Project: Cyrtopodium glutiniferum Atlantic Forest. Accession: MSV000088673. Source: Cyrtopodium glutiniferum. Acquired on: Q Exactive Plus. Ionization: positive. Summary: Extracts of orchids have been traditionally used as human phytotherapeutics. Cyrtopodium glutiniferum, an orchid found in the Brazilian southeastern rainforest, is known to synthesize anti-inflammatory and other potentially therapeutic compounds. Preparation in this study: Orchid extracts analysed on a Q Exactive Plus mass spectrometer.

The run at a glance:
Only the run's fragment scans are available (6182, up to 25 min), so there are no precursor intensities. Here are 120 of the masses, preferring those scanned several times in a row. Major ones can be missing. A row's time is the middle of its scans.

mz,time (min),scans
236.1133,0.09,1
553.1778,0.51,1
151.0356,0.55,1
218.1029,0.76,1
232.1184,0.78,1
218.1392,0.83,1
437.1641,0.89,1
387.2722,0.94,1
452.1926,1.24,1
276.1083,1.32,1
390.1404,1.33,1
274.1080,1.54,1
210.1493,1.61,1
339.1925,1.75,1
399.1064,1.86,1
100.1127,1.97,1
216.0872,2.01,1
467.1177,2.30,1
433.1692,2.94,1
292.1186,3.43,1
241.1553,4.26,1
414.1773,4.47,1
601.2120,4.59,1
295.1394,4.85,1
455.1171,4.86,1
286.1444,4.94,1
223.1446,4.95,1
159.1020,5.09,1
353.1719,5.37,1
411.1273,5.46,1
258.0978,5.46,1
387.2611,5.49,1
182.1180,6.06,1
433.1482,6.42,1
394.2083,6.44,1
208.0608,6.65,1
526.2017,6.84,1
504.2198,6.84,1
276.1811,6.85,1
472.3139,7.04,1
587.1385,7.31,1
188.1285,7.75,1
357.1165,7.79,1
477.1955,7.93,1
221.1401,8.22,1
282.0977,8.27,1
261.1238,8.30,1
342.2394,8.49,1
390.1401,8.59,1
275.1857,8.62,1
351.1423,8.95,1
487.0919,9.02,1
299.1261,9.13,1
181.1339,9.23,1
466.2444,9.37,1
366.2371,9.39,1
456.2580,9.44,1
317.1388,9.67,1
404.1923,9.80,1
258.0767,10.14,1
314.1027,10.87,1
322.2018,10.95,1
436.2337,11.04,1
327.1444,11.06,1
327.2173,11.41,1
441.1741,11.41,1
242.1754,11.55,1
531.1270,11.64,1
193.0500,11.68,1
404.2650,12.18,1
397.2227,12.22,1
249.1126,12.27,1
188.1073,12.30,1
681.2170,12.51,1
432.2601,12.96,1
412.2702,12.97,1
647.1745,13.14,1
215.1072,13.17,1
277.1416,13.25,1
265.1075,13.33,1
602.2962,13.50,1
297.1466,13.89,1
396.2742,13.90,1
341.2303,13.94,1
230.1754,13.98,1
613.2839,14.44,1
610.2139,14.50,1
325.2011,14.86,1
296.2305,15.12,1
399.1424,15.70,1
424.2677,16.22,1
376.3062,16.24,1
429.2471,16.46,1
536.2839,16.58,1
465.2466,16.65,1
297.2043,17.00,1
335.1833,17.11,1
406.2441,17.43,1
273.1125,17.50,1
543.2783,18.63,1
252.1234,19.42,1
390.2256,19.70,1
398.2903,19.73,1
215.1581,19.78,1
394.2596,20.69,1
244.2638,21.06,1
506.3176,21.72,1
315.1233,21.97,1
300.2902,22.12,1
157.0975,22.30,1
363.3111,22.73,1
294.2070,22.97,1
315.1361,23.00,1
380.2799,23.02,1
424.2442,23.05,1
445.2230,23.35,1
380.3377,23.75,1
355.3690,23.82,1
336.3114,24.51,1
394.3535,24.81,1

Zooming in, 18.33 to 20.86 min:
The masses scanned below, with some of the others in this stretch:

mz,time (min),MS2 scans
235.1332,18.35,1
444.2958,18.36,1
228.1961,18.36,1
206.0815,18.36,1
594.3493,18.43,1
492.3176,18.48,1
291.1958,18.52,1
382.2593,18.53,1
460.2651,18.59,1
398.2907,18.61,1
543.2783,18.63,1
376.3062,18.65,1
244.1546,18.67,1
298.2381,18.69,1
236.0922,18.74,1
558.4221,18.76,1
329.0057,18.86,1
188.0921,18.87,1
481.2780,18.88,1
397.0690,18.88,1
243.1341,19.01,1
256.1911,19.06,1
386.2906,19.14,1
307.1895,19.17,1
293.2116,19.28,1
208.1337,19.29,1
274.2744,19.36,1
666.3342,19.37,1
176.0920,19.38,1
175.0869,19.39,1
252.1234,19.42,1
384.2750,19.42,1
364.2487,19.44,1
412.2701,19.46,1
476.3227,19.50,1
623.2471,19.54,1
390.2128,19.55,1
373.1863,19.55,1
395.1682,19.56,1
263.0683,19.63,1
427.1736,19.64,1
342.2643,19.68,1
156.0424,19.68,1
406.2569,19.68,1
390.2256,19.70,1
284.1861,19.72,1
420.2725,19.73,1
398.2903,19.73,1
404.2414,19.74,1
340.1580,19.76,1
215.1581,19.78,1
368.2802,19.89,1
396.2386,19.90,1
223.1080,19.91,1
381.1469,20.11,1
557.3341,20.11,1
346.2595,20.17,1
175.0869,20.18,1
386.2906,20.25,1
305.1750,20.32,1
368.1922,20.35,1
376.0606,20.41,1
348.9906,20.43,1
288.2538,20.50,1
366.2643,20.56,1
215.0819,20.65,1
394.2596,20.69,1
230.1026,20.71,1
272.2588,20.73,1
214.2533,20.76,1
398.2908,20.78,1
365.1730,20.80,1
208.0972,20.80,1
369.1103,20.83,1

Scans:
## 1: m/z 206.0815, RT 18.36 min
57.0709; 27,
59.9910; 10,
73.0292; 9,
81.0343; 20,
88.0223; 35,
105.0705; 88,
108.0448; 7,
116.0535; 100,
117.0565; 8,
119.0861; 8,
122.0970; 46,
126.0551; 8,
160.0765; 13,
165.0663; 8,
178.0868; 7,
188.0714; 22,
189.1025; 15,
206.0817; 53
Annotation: Ion formula C11H12NO3+; adduct and structure open. (p = 0.94).
Annotated peaks:
206.0817: C11H12NO3+ precursor
188.0714: C11H10NO2+ (H2O lost)
178.0868: C10H12NO2+ (CO lost)
160.0765: C10H10NO+ (CH2O2 lost)
126.0551: C6H8NO2+ (C5H4O lost)
122.0970: C8H12N+ (C3O3 lost)
119.0861: C9H11+ (C2HNO3 lost)
108.0448: C6H6NO+ (C5H6O2 lost)
105.0705: C8H9+ (C3H3NO3 lost)
81.0343: C5H5O+ (C6H7NO2 lost)
73.0292: C3H5O2+ (C8H7NO lost)

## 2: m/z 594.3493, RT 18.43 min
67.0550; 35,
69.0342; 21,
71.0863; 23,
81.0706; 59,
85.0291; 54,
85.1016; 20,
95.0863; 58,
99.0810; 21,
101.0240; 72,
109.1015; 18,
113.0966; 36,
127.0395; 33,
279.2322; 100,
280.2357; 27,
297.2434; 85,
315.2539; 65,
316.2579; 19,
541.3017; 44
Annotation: C28H52NO12+; most likely C28H48O12 as [M+NH4]+. No structure assigned. (p = 0.99).
Annotated peaks:
315.2539: C18H35O4+
297.2434: C18H33O3+
127.0395: C6H7O3+
113.0966: C7H13O+
109.1015: C8H13+
101.0240: C4H5O3+
99.0810: C6H11O+
95.0863: C7H11+
85.1016: C6H13+
85.0291: C4H5O2+
81.0706: C6H9+
71.0863: C5H11+
69.0342: C4H5O+
67.0550: C5H7+

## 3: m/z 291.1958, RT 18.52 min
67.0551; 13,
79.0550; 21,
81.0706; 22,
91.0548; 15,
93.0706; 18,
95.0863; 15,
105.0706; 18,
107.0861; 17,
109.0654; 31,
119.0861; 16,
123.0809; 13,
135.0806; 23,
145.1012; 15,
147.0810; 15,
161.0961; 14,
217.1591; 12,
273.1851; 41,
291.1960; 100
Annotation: Ion formula C18H27O3+; adduct and structure open. (p = 1.00).
Annotated peaks:
291.1960: C18H27O3+ precursor
217.1591: C15H21O+ (C3H6O2 lost)
161.0961: C11H13O+ (C7H14O2 lost)
147.0810: C10H11O+ (C8H16O2 lost)
145.1012: C11H13+ (C7H14O3 lost)
135.0806: C9H11O+ (C9H16O2 lost)
123.0809: C8H11O+ (C10H16O2 lost)
119.0861: C9H11+ (C9H16O3 lost)
109.0654: C7H9O+ (C11H18O2 lost)
107.0861: C8H11+ (C10H16O3 lost)
105.0706: C8H9+ (C10H18O3 lost)
95.0863: C7H11+ (C11H16O3 lost)
93.0706: C7H9+ (C11H18O3 lost)
91.0548: C7H7+
81.0706: C6H9+
79.0550: C6H7+
67.0551: C5H7+

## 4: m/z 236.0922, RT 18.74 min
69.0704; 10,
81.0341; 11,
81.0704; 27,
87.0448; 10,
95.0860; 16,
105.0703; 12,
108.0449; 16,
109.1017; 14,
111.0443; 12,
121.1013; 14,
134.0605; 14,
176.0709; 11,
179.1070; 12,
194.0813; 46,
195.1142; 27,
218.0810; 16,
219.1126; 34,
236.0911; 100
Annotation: Losses from the precursor: C2H2O to 194.0813, C2H4O2 to 176.0709. Fragments with one fitting formula: 121.1013 C9H13+, 111.0443 C6H7O2+, 109.1017 C8H13+, 108.0449 C6H6NO+, 105.0703 C8H9+, 95.0860 C7H11+, 87.0448 C4H7O2+, 81.0704 C6H9+, 81.0341 C5H5O+, 69.0704 C5H9+.

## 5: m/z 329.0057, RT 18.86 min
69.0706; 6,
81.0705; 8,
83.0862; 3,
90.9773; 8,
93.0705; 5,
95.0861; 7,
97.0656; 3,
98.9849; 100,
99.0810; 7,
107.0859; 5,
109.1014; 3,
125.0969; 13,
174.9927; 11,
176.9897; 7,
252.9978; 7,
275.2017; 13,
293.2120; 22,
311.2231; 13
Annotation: Fragments with one fitting formula: 125.0969 C8H13O+, 99.0810 C6H11O+, 95.0861 C7H11+, 93.0705 C7H9+, 81.0705 C6H9+, 69.0706 C5H9+.

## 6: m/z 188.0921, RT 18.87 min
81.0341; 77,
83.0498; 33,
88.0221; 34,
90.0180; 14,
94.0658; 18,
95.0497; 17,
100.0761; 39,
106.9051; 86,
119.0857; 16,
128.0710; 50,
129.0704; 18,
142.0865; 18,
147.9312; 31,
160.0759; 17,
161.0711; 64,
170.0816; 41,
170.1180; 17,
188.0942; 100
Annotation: Ion formula C8H14NO4+; adduct and structure open. (p = 0.98).
Annotated peaks:
188.0942: C8H14NO4+ precursor
170.0816: C8H12NO3+ (H2O lost)
142.0865: C7H12NO2+ (CH2O2 lost)
128.0710: C6H10NO2+ (C2H4O2 lost)
100.0761: C5H10NO+ (C3H4O3 lost)
95.0497: C6H7O+ (C2H7NO3 lost)
94.0658: C6H8N+ (C2H6O4 lost)
83.0498: C5H7O+ (C3H7NO3 lost)
81.0341: C5H5O+ (C3H9NO3 lost)

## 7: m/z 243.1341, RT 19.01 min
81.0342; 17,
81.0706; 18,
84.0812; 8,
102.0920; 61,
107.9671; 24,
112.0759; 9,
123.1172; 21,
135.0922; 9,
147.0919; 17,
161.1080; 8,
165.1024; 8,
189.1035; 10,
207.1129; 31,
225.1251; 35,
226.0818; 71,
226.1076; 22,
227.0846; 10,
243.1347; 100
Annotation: Tentative composition C11H19N2O4+. The call may need more than this one scan. (p = 0.62).
Annotated peaks:
243.1347: C11H19N2O4+ precursor
225.1251: C11H17N2O3+ (H2O lost)
207.1129: C11H15N2O2+ (2 H2O lost)
189.1035: C11H13N2O+ (3 H2O lost)
165.1024: C9H13N2O+ (C2H6O3 lost)
161.1080: C10H13N2+
147.0919: C9H11N2+
135.0922: C8H11N2+ (C3H8O4 lost)
123.1172: C9H15+ (C2H4N2O4 lost)
112.0759: C6H10NO+ (C5H9NO3 lost)
102.0920: C5H12NO+ (C6H7NO3 lost)
84.0812: C5H10N+ (C6H9NO4 lost)
81.0706: C6H9+ (C5H10N2O4 lost)
81.0342: C5H5O+ (C6H14N2O3 lost)

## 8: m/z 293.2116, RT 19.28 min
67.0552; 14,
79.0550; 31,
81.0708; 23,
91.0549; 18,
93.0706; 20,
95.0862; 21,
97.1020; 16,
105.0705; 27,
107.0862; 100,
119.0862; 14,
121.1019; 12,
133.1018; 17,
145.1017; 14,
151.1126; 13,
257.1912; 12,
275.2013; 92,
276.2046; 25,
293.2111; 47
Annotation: Tentatively the lipid FA 18:4;O (C18H28O3, [M+H]+). (p = 0.59).
Annotated peaks:
293.2111: C18H29O3+ precursor
275.2013: C18H27O2+ (H2O lost)
257.1912: C18H25O+ (2 H2O lost)
151.1126: C10H15O+ (C8H14O2 lost)
145.1017: C11H13+ (C7H16O3 lost)
133.1018: C10H13+ (C8H16O3 lost)
121.1019: C9H13+ (C9H16O3 lost)
119.0862: C9H11+ (C9H18O3 lost)
107.0862: C8H11+ (C10H18O3 lost)
105.0705: C8H9+ (C10H20O3 lost)
97.1020: C7H13+ (C11H16O3 lost)
95.0862: C7H11+ (C11H18O3 lost)
93.0706: C7H9+
91.0549: C7H7+
81.0708: C6H9+
79.0550: C6H7+
67.0552: C5H7+

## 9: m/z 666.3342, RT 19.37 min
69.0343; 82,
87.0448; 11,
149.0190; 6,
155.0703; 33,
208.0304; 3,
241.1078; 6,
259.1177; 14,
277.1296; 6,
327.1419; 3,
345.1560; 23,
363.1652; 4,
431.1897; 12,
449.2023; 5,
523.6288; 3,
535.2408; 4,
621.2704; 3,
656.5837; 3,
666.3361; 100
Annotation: Fragments with one fitting formula: 87.0448 C4H7O2+, 69.0343 C4H5O+.

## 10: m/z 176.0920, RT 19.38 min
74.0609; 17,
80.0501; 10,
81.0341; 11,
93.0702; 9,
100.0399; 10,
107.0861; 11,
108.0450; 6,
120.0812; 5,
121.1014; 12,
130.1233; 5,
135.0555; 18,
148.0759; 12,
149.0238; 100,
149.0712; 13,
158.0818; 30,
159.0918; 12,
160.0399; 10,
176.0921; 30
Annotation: C7H14NO4+; most likely C7H13NO4 as [M+H]+. No structure assigned. Much of the strong signal is not assigned to this ion.

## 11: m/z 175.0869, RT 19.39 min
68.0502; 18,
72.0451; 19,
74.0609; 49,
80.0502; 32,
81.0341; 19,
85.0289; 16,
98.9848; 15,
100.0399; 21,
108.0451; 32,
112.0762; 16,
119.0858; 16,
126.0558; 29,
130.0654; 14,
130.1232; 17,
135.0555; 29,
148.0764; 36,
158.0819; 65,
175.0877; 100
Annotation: Ion formula C10H11N2O+; adduct and structure open.

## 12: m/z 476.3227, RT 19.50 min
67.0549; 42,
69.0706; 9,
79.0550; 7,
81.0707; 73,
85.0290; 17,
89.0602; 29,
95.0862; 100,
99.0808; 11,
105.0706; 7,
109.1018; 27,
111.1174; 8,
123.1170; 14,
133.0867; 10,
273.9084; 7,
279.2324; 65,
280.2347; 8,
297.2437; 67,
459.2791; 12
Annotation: Tentative composition C24H46NO8+. (p = 0.51).
Annotated peaks:
297.2437: C18H33O3+ (C6H13NO5 lost)
279.2324: C18H31O2+ (C6H15NO6 lost)
133.0867: C6H13O3+
123.1170: C9H15+
111.1174: C8H15+
109.1018: C8H13+
105.0706: C8H9+
99.0808: C6H11O+
95.0862: C7H11+
89.0602: C4H9O2+
85.0290: C4H5O2+
81.0707: C6H9+
79.0550: C6H7+
69.0706: C5H9+
67.0549: C5H7+

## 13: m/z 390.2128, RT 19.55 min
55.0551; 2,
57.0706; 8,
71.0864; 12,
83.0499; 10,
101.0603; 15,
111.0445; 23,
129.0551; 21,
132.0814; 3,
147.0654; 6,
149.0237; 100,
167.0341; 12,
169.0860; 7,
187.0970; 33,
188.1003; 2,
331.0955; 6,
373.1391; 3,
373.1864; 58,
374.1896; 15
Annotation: C18H32NO8+; most likely C18H28O8 as [M+NH4]+. No structure assigned. (p = 0.92).
Annotated peaks:
187.0970: C9H15O4+
169.0860: C9H13O3+
167.0341: C8H7O4+
149.0237: C8H5O3+
147.0654: C6H11O4+
129.0551: C6H9O3+
111.0445: C6H7O2+
101.0603: C5H9O2+
83.0499: C5H7O+
71.0864: C5H11+
57.0706: C4H9+

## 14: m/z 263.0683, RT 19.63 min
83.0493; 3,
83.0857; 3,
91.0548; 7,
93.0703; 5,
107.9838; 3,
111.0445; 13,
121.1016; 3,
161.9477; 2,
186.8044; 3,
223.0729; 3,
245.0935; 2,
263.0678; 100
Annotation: Ion formula C15H12NaO3+; adduct and structure open. This ion alone may not settle the call. (p = 0.98).
Annotated peaks:
263.0678: C15H12NaO3+ precursor
111.0445: C6H7O2+ (C9H5NaO lost)
93.0703: C7H9+ (C8H3NaO3 lost)
91.0548: C7H7+ (C8H5NaO3 lost)
83.0493: C5H7O+ (C10H5NaO2 lost)

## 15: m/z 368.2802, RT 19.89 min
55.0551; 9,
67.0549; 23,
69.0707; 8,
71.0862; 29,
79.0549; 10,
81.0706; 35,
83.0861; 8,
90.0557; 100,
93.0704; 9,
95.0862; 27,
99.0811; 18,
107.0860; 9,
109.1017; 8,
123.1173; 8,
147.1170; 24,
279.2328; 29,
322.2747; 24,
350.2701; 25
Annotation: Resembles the [M+H]+ spectrum of FA 19:2 amide of alanine (m/z 366.3003); the precursor differs by +O -CH2. So [M+H]+ of C21H37NO4. The formula is firmer than the structure.
Annotated peaks:
147.1170: C11H15+
123.1173: C9H15+
109.1017: C8H13+
107.0860: C8H11+
99.0811: C6H11O+
95.0862: C7H11+
93.0704: C7H9+
90.0557: C3H8NO2+
83.0861: C6H11+
81.0706: C6H9+
79.0549: C6H7+
71.0862: C5H11+
69.0707: C5H9+
67.0549: C5H7+
55.0551: C4H7+

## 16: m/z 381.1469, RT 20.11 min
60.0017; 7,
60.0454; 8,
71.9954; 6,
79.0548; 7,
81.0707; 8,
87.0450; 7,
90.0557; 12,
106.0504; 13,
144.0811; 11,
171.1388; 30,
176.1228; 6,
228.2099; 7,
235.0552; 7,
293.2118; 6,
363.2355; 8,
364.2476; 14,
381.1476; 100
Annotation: Fragments with one fitting formula: 171.1388 C10H19O2+, 144.0811 C10H10N+, 106.0504 C3H8NO3+, 90.0557 C3H8NO2+, 87.0450 C4H7O2+, 81.0707 C6H9+, 79.0548 C6H7+.

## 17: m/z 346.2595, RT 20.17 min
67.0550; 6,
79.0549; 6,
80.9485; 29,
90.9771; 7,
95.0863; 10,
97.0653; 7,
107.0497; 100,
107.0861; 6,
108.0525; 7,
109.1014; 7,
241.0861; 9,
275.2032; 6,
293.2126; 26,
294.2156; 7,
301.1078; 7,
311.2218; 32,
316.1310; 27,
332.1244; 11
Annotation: Ion formula C18H36NO5+; adduct and structure open. This ion alone may not settle the call. (p = 0.91).
Annotated peaks:
293.2126: C18H29O3+ (2 H2O + NH3 lost)
109.1014: C8H13+
107.0861: C8H11+
107.0497: C7H7O+
97.0653: C6H9O+
95.0863: C7H11+
79.0549: C6H7+
67.0550: C5H7+

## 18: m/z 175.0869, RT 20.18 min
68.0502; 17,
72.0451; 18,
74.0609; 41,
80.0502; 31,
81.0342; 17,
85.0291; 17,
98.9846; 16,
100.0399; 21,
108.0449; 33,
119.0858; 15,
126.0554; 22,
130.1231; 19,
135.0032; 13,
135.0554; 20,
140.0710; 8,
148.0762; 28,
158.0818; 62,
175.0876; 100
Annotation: Ion formula C10H11N2O+; adduct and structure open.

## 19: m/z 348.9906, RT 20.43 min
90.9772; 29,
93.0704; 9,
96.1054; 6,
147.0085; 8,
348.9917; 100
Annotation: Tentative composition C9H18Cl3NaO4P+. This ion alone may not settle the call.

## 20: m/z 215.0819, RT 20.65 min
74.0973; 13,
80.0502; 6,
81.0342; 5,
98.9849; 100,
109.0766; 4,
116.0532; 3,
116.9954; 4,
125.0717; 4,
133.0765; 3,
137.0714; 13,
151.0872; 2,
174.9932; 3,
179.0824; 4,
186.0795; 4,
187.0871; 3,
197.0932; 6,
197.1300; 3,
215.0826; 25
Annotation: Ion formula C12H11N2O2+; adduct and structure open. Much of the strong signal is not assigned to this ion.

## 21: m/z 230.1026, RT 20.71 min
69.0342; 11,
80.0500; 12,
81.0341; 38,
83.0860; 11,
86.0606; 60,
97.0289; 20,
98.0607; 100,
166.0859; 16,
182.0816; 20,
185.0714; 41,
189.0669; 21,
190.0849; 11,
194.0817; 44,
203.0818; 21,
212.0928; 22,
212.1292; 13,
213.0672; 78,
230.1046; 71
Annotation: Ion formula C10H16NO5+; adduct and structure open. (p = 0.99).
Annotated peaks:
230.1046: C10H16NO5+ precursor
212.0928: C10H14NO4+ (H2O lost)
194.0817: C10H12NO3+ (2 H2O lost)
182.0816: C9H12NO3+ (CH4O2 lost)
98.0607: C5H8NO+ (C5H8O4 lost)
97.0289: C5H5O2+ (C5H11NO3 lost)
86.0606: C4H8NO+ (C6H8O4 lost)
83.0860: C6H11+ (C4H5NO5 lost)
81.0341: C5H5O+ (C5H11NO4 lost)
80.0500: C5H6N+ (C5H10O5 lost)
69.0342: C4H5O+ (C6H11NO4 lost)

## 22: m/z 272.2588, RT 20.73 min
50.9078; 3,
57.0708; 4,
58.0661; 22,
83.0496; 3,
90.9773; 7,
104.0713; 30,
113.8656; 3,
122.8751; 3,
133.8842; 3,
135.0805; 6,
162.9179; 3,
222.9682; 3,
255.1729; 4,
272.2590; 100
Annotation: C16H34NO2+; most likely C16H33NO2 as [M+H]+. No structure assigned. (p = 0.92). Likely class: Carboxylic acids and derivatives.
Annotated peaks:
272.2590: C16H34NO2+ precursor
104.0713: C4H10NO2+ (C12H24 lost)
83.0496: C5H7O+
58.0661: C3H8N+
57.0708: C4H9+
Chance of each structure:
2-(Dodecyldimethylammonio)acetate, CCCCCCCCCCCC[N+](C)(C)CC(=O)[O-] as [M+H]+: 38%
dodecyl 2-(dimethylamino)acetate, CCCCCCCCCCCCOC(=O)CN(C)C as [M+H]+: 8%
Dodecyl methacrylate, C=C(C)C(=O)OCCCCCCCCCCCC as [M+NH4]+: 4%
other: 50%

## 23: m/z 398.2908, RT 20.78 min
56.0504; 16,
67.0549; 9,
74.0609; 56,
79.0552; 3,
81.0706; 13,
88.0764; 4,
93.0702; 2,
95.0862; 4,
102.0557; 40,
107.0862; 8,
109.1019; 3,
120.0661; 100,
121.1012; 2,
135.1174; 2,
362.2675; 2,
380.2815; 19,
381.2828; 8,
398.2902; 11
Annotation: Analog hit: FA 18:1 amide of homoserine | [M+H]+ | delta +13.9793 | +O -H2. Likely C22H39NO5, observed as [M+H]+. Probably CH2 oxidized to a carbonyl; the site is not known. Treat the relationship as a lead only.
Annotated peaks:
398.2902: C22H40NO5+ precursor
380.2815: C22H38NO4+ (H2O lost)
135.1174: C10H15+
121.1012: C9H13+
120.0661: C4H10NO3+
109.1019: C8H13+
107.0862: C8H11+
102.0557: C4H8NO2+
95.0862: C7H11+
93.0702: C7H9+
81.0706: C6H9+
79.0552: C6H7+
74.0609: C3H8NO+
67.0549: C5H7+
56.0504: C3H6N+

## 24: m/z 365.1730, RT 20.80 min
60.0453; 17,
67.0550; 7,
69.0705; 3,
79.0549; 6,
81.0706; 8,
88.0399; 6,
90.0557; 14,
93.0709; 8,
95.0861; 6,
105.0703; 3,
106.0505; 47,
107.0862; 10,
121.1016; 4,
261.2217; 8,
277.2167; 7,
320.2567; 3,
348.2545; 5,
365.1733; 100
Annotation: Fragments with one fitting formula: 121.1016 C9H13+, 107.0862 C8H11+, 106.0505 C3H8NO3+, 105.0703 C8H9+, 95.0861 C7H11+, 93.0709 C7H9+, 90.0557 C3H8NO2+, 88.0399 C3H6NO2+, 81.0706 C6H9+, 79.0549 C6H7+, 69.0705 C5H9+, 67.0550 C5H7+.

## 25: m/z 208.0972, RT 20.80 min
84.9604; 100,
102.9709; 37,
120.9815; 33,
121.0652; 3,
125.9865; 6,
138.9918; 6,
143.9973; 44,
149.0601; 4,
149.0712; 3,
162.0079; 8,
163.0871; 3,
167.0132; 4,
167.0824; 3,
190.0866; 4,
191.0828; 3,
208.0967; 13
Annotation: Tentative composition C11H14NO3+. The call may need more than this one scan. Much of the strong signal is not assigned to this ion.

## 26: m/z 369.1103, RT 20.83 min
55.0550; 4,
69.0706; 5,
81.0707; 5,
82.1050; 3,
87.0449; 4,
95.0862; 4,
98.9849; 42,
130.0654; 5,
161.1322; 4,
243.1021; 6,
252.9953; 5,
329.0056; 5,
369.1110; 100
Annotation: Fragments with one fitting formula: 130.0654 C9H8N+, 95.0862 C7H11+, 87.0449 C4H7O2+, 81.0707 C6H9+, 69.0706 C5H9+, 55.0550 C4H7+.

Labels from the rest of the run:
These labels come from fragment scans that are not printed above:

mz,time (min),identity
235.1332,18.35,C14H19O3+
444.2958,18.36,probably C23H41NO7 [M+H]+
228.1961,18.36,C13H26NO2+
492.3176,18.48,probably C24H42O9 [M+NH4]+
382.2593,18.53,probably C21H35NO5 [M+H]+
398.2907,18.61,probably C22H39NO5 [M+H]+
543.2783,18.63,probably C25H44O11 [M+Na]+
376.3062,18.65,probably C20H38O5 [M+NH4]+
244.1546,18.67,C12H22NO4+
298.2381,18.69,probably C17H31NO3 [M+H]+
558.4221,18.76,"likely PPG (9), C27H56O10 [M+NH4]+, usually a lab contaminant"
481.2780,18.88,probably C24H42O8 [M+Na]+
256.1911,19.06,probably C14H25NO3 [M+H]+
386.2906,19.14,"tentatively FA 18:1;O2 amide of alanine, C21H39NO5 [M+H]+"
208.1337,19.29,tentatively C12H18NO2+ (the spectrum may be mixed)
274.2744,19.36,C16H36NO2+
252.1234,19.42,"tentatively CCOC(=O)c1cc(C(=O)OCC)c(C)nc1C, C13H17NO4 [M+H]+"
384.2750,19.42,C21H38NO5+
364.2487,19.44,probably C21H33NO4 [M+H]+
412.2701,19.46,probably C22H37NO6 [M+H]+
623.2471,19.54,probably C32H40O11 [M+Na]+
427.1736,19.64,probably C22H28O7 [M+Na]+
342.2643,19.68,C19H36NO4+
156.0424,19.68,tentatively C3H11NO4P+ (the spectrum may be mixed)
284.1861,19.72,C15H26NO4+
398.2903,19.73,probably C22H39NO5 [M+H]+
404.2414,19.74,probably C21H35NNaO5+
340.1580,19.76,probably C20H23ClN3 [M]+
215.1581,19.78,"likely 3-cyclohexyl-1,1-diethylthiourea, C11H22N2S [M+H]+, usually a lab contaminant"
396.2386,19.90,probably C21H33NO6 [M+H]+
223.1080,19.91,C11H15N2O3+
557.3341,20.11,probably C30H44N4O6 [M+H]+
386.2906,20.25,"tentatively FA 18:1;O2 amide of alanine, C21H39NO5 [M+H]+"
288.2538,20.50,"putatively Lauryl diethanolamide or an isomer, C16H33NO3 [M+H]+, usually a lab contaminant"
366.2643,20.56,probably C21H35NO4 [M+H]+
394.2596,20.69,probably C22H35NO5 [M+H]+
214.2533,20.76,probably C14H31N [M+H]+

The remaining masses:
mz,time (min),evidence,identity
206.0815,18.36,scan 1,C11H12NO3+
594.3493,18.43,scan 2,probably C28H48O12 [M+NH4]+
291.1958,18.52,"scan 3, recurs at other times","C18H27O3+ (perhaps background, or a peak's tail)"
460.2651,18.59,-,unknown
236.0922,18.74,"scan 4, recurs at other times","unknown (perhaps background, or a peak's tail)"
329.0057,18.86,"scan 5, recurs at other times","unknown (perhaps background, or a peak's tail)"
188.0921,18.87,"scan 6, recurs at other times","C8H14NO4+ (perhaps background, or a peak's tail)"
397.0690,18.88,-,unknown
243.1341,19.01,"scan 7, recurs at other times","tentatively C11H19N2O4+ (perhaps background, or a peak's tail)"
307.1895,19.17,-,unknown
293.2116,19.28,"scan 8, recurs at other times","tentatively FA 18:4;O, C18H28O3 [M+H]+ (perhaps background, or a peak's tail)"
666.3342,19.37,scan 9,unknown
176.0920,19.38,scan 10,probably C7H13NO4 [M+H]+ (the spectrum may be mixed)
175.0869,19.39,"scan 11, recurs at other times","probably C10H11N2O+ (perhaps background, or a peak's tail)"
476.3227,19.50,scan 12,tentatively C24H46NO8+
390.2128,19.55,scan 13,probably C18H28O8 [M+NH4]+
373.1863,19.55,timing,probably [M+H]+ of the molecule that gives 390.2128 (C18H28O8)
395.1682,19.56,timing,probably [M+Na]+ of the molecule that gives 390.2128 (C18H28O8)
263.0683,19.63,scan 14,probably C15H12NaO3+
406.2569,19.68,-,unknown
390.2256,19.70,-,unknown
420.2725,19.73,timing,probably [M+Na]+ of the molecule that gives 398.2903 (C22H39NO5)
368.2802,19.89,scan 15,probably C21H37NO4 [M+H]+
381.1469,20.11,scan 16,unknown
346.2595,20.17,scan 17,probably C18H36NO5+
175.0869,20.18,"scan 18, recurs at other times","probably C10H11N2O+ (perhaps background, or a peak's tail)"
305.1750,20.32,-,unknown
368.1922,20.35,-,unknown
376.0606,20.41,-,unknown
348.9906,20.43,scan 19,tentatively C9H18Cl3NaO4P+
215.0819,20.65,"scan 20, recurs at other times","probably C12H11N2O2+ (the spectrum may be mixed) (perhaps background, or a peak's tail)"
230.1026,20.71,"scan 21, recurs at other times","C10H16NO5+ (perhaps background, or a peak's tail)"
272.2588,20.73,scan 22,probably C16H33NO2 [M+H]+
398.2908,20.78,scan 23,probably C22H39NO5 [M+H]+
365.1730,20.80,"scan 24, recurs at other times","unknown (perhaps background, or a peak's tail)"
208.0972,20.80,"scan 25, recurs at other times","tentatively C11H14NO3+ (the spectrum may be mixed) (perhaps background, or a peak's tail)"
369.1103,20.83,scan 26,unknown

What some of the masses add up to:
- At 19.55 min, 3 masses probably come from one molecule, C18H28O8: 390.2128 [M+NH4]+, 373.1863 [M+H]+ and 395.1682 [M+Na]+.
- At 19.73 min, 2 masses probably come from one molecule, C22H39NO5: 398.2903 [M+H]+ and 420.2725 [M+Na]+.